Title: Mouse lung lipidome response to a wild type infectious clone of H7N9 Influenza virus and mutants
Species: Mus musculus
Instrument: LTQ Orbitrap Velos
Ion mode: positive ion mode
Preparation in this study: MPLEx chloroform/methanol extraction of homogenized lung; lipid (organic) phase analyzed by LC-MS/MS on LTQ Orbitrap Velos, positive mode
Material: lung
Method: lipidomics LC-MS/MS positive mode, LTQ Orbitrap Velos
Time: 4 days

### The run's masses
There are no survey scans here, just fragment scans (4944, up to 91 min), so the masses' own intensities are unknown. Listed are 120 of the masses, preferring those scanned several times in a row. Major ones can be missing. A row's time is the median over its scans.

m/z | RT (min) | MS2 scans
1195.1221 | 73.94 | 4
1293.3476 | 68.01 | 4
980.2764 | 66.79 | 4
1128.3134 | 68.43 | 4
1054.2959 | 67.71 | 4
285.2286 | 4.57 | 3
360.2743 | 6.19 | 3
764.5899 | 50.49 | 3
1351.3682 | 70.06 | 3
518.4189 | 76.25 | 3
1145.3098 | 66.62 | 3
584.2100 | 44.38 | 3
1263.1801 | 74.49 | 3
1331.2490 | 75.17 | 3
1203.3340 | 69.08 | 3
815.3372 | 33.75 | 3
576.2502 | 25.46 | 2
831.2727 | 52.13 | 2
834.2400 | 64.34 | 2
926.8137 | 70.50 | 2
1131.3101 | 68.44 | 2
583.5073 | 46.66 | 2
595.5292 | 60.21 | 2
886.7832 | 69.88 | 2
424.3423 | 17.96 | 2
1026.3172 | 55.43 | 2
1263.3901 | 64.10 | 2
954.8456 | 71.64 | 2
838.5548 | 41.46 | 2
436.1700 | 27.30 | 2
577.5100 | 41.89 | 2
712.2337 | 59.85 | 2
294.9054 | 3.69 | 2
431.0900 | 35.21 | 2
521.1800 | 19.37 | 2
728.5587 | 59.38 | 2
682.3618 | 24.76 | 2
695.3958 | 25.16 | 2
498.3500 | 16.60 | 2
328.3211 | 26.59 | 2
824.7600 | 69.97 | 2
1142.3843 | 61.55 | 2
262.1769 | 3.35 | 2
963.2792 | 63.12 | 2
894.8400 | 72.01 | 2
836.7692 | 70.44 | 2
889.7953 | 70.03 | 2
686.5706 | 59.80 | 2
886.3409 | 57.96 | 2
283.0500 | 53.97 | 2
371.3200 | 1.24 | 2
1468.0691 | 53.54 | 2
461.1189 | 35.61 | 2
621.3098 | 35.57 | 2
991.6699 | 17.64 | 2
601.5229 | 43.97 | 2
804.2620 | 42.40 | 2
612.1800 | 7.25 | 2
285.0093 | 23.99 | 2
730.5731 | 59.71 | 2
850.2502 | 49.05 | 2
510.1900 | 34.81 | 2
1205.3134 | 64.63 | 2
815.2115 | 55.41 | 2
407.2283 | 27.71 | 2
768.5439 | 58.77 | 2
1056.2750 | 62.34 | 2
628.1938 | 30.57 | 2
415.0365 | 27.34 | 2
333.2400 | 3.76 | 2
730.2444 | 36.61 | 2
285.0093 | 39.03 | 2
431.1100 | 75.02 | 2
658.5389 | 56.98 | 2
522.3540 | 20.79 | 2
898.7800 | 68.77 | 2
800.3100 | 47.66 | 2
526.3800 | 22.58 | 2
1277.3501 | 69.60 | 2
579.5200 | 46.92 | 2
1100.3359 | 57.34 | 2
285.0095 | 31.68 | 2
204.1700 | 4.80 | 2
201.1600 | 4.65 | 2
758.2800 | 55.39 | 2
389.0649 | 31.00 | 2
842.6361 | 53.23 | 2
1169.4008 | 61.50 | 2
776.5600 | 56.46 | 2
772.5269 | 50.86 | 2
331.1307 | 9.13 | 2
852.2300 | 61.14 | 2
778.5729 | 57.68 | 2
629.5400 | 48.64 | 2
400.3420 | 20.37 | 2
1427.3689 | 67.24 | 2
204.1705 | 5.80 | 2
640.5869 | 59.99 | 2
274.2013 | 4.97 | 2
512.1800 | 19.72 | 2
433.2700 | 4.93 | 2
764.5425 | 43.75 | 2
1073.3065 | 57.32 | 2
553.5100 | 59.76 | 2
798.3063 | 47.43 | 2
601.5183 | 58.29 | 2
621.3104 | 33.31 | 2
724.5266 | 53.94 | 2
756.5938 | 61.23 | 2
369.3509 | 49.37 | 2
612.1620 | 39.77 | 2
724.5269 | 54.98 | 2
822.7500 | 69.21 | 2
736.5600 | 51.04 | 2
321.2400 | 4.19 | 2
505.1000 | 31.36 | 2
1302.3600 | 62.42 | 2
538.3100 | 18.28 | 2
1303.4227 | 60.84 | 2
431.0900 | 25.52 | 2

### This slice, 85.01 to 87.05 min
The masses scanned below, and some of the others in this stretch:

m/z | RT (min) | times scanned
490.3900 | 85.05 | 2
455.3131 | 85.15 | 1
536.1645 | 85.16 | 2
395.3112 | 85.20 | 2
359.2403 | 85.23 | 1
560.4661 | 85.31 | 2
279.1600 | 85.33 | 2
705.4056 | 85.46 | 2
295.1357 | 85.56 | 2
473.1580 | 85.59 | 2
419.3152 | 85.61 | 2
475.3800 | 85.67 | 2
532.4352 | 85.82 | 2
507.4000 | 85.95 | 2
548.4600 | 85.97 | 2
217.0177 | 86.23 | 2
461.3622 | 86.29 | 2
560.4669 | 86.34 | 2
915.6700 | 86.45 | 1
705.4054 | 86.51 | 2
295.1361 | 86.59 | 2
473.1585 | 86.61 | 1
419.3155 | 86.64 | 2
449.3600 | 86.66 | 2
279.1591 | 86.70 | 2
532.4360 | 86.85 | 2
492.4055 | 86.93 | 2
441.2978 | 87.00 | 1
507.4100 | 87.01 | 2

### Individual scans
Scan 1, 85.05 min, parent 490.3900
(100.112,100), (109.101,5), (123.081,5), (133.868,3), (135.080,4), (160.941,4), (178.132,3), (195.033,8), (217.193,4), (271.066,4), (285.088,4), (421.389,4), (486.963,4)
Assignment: Best ion formula, uncertain: C30H52NO4+. This scan alone may not settle the call.

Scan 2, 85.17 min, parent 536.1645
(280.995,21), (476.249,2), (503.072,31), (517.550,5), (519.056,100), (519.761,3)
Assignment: Likely siloxane background ion. This scan alone may not settle the call.

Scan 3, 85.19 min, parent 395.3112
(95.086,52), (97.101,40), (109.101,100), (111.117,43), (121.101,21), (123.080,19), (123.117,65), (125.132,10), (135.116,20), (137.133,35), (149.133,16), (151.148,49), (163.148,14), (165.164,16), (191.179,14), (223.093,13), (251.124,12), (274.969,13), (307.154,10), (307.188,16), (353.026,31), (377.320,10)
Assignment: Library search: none. No confident formula. Small ions: 151.148 C11H19+, 123.117 C9H15+, 111.117 C8H15+, 109.101 C8H13+, 95.086 C7H11+.

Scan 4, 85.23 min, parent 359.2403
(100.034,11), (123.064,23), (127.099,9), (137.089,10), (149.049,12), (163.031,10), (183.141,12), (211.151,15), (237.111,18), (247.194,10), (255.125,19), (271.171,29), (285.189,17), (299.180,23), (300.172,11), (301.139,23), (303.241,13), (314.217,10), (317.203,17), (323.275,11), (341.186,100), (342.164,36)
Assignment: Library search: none. No confident formula.

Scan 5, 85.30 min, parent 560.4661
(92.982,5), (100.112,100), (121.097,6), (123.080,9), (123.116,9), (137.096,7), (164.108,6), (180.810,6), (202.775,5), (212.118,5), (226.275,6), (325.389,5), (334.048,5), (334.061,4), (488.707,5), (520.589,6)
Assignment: Best ion formula, uncertain: C35H62NO4+. This scan alone may not settle the call.

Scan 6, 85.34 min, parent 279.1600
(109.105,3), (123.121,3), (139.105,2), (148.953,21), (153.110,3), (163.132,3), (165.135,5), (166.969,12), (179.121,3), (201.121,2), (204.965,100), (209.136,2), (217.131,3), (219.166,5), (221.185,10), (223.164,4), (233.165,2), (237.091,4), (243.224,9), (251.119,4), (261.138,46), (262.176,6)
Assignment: Best ion formula, uncertain: C16H23O4+. This scan alone may not settle the call. Much of the strong signal is not assigned to this ion.

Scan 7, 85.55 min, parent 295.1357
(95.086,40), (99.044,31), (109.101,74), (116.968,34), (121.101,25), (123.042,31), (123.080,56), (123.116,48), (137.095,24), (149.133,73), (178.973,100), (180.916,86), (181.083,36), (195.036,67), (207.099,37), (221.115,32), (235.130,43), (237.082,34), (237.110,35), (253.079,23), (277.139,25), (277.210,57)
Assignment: Likely siloxane background ion. This scan alone may not settle the call.

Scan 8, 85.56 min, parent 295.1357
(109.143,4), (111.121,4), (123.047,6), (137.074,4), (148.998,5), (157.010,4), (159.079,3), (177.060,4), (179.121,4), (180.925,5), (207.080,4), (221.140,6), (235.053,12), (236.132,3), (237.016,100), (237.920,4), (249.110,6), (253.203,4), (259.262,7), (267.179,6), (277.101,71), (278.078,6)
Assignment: Likely siloxane background ion. This scan alone may not settle the call.

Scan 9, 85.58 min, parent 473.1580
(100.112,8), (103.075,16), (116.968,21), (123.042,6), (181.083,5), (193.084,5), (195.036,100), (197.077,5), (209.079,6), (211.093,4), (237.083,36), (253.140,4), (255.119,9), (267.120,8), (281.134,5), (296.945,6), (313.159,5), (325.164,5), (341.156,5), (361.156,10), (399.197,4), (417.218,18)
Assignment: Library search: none. No confident formula. Small ions: 103.075 C5H11O2+, 100.112 C6H14N+.

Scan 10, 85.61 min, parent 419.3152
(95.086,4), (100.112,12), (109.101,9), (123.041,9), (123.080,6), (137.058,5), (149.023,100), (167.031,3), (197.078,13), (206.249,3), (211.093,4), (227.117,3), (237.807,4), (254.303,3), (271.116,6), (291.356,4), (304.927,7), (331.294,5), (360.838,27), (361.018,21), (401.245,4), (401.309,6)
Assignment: Fragment formulas: 149.023 C8H5O3+, 109.101 C8H13+. [M+H]+ of C26H42O4; a weak lead is Diisononyl phthalate, CC(C)CCCCCCOC(=O)c1ccccc1C(=O)OCCCCCCC(C)C or something close to it.
Candidates for C26H42O4 [M+H]+, with the chance of each: 49% Diisononyl phthalate, CC(C)CCCCCCOC(=O)c1ccccc1C(=O)OCCCCCCC(C)C | 51% other

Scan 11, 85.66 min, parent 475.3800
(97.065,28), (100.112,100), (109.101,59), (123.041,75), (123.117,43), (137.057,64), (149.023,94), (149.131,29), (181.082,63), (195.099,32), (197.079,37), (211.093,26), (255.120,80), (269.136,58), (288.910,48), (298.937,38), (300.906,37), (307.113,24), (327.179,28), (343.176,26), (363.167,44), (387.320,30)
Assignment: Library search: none. No confident formula. Small ions: 123.117 C9H15+, 109.101 C8H13+, 100.112 C6H14N+, 97.065 C6H9O+.

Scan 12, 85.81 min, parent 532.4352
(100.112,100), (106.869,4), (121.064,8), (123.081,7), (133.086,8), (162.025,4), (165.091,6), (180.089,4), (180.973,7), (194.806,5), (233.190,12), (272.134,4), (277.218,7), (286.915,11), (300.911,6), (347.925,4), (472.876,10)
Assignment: Best ion formula, uncertain: C33H58NO4+. This scan alone may not settle the call.

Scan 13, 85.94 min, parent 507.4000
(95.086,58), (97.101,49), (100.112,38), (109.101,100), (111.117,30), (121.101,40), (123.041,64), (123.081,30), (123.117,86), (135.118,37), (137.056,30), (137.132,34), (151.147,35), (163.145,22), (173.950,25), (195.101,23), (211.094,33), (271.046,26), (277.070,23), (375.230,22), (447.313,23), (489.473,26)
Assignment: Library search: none. No confident formula. Small ions: 123.117 C9H15+, 121.101 C9H13+, 109.101 C8H13+, 97.101 C7H13+, 95.086 C7H11+.

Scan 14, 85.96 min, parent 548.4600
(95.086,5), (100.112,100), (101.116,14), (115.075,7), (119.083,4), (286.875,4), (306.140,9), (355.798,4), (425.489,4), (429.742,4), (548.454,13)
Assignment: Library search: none. No confident formula. Small ions: 100.112 C6H14N+, 95.086 C7H11+.

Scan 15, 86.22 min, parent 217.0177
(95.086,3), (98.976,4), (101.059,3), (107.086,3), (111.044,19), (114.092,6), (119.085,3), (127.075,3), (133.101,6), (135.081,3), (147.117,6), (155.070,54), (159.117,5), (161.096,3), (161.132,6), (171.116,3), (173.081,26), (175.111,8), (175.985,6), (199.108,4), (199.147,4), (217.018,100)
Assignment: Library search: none. No confident formula. Small ions: 111.044 C6H7O2+.

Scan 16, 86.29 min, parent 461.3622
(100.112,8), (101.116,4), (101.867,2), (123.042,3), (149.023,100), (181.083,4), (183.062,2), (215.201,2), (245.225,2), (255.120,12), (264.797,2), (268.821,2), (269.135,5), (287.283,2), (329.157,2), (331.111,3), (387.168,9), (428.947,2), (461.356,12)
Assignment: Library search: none. Ranked ion formulas (unconfirmed): C29H49O4+ 0.16. Small ions: 100.112 C6H14N+.

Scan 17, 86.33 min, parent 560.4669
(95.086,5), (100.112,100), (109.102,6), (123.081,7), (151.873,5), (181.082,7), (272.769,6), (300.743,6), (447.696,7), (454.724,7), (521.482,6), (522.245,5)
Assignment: Best ion formula, uncertain: C35H62NO4+. This scan alone may not settle the call.

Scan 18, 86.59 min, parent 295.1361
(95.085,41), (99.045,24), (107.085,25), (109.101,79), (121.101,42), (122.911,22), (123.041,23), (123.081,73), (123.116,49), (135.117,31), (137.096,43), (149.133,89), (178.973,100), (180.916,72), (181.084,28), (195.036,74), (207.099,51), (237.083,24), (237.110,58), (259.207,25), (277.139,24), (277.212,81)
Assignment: Likely siloxane background ion. This scan alone may not settle the call.

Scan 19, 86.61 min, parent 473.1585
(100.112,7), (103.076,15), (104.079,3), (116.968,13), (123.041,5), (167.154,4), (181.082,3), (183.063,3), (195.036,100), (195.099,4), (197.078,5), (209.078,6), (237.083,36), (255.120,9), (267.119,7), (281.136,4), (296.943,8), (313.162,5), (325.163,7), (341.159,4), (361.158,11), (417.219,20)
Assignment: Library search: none. No confident formula. Small ions: 103.076 C5H11O2+, 100.112 C6H14N+.

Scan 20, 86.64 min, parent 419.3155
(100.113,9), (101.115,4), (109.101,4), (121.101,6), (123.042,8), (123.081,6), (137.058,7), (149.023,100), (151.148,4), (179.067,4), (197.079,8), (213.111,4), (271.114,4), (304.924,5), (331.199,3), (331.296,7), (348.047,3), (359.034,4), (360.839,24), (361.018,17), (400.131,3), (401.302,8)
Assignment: Fragments: 149.023 C8H5O3+, 123.081 C8H11O+, 121.101 C9H13+, 109.101 C8H13+. [M+H]+ of C26H42O4; a weak lead is Diisononyl phthalate, CC(C)CCCCCCOC(=O)c1ccccc1C(=O)OCCCCCCC(C)C or something close to it.
Candidates for C26H42O4 [M+H]+, with the chance of each: 50% Diisononyl phthalate, CC(C)CCCCCCOC(=O)c1ccccc1C(=O)OCCCCCCC(C)C | 50% other

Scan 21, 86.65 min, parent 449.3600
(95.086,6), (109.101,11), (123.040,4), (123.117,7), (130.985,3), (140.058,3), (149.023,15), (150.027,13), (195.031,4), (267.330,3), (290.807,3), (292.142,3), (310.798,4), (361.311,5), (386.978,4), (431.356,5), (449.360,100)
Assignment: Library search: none. No confident formula. Small ions: 123.117 C9H15+, 109.101 C8H13+, 95.086 C7H11+.

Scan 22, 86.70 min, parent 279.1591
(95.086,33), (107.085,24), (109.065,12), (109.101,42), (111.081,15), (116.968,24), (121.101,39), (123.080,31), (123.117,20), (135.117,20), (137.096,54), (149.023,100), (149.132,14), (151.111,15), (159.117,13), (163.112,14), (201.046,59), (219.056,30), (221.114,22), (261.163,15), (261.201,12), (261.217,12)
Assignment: Assigned ions: 149.023 C8H5O3+, 137.096 C9H13O+. C16H23O4+; most likely C16H22O4 as [M+H]+. No structure assigned. Class: Benzene and substituted derivatives.
Candidates for C16H22O4 [M+H]+, with the chance of each: 20% Dibutyl phthalate, CCCCOC(=O)c1ccccc1C(=O)OCCCC | 8% Diisobutyl phthalate, CC(C)COC(=O)c1ccccc1C(=O)OCC(C)C | 5% MEHP, CCCCC(CC)COC(=O)c1ccccc1C(=O)O | 4% Octyl hydrogen phthalate, CCCCCCCCOC(=O)c1ccccc1C(=O)O | 63% other

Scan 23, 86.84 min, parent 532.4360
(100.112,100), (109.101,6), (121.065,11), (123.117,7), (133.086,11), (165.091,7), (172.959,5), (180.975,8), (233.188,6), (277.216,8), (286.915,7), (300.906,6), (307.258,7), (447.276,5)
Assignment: Best ion formula, uncertain: C33H58NO4+. This scan alone may not settle the call.

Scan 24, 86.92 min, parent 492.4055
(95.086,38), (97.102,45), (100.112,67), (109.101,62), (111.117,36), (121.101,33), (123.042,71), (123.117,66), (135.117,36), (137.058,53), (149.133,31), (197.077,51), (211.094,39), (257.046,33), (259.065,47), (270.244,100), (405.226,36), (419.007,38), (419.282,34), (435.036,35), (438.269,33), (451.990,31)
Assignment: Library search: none. No confident formula. Small ions: 123.117 C9H15+, 109.101 C8H13+, 100.112 C6H14N+, 97.102 C7H13+, 95.086 C7H11+.

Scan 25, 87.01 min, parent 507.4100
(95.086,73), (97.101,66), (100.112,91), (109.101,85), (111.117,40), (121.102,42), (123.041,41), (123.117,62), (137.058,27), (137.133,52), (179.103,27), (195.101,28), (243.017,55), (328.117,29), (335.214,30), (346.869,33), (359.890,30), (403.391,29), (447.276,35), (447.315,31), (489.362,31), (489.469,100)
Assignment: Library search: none. No confident formula. Small ions: 123.117 C9H15+, 109.101 C8H13+, 100.112 C6H14N+, 97.101 C7H13+, 95.086 C7H11+.

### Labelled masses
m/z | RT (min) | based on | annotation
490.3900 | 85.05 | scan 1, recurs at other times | tentatively C30H52NO4+ (perhaps background, or a peak's tail)
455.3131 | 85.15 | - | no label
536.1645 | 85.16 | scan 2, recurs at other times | probably a siloxane background ion (perhaps background, or a peak's tail)
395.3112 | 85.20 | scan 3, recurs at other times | no label (perhaps background, or a peak's tail)
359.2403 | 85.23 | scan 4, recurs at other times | no label (perhaps background, or a peak's tail)
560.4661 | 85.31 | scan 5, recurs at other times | tentatively C35H62NO4+ (perhaps background, or a peak's tail)
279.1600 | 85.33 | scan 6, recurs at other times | tentatively C16H23O4+ (the spectrum may be mixed) (perhaps background, or a peak's tail)
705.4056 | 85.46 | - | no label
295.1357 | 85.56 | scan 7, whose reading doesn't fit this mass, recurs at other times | no label (perhaps background, or a peak's tail)
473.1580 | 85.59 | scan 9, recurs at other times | no label (perhaps background, or a peak's tail)
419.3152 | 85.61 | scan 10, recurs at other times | tentatively Diisononyl phthalate or an isomer, C26H42O4 [M+H]+, usually a lab contaminant (perhaps background, or a peak's tail)
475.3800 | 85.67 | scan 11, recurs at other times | no label (perhaps background, or a peak's tail)
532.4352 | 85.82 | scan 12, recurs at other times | tentatively C33H58NO4+ (perhaps background, or a peak's tail)
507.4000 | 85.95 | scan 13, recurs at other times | no label (perhaps background, or a peak's tail)
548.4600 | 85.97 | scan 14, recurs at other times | no label (perhaps background, or a peak's tail)
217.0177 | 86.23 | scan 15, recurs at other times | no label (perhaps background, or a peak's tail)
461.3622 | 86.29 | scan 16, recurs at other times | no label (perhaps background, or a peak's tail)
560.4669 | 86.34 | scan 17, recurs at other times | tentatively C35H62NO4+ (perhaps background, or a peak's tail)
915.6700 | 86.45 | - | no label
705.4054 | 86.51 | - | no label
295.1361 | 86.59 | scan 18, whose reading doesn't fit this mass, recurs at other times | no label (perhaps background, or a peak's tail)
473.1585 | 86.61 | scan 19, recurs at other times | no label (perhaps background, or a peak's tail)
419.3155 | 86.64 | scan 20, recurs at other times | tentatively Diisononyl phthalate or an isomer, C26H42O4 [M+H]+, usually a lab contaminant (perhaps background, or a peak's tail)
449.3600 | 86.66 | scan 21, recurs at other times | no label (perhaps background, or a peak's tail)
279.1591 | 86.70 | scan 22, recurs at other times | probably C16H22O4 [M+H]+ (perhaps background, or a peak's tail)
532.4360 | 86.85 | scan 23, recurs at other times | tentatively C33H58NO4+ (perhaps background, or a peak's tail)
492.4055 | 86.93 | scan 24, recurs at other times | no label (perhaps background, or a peak's tail)
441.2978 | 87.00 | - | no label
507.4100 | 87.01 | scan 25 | no label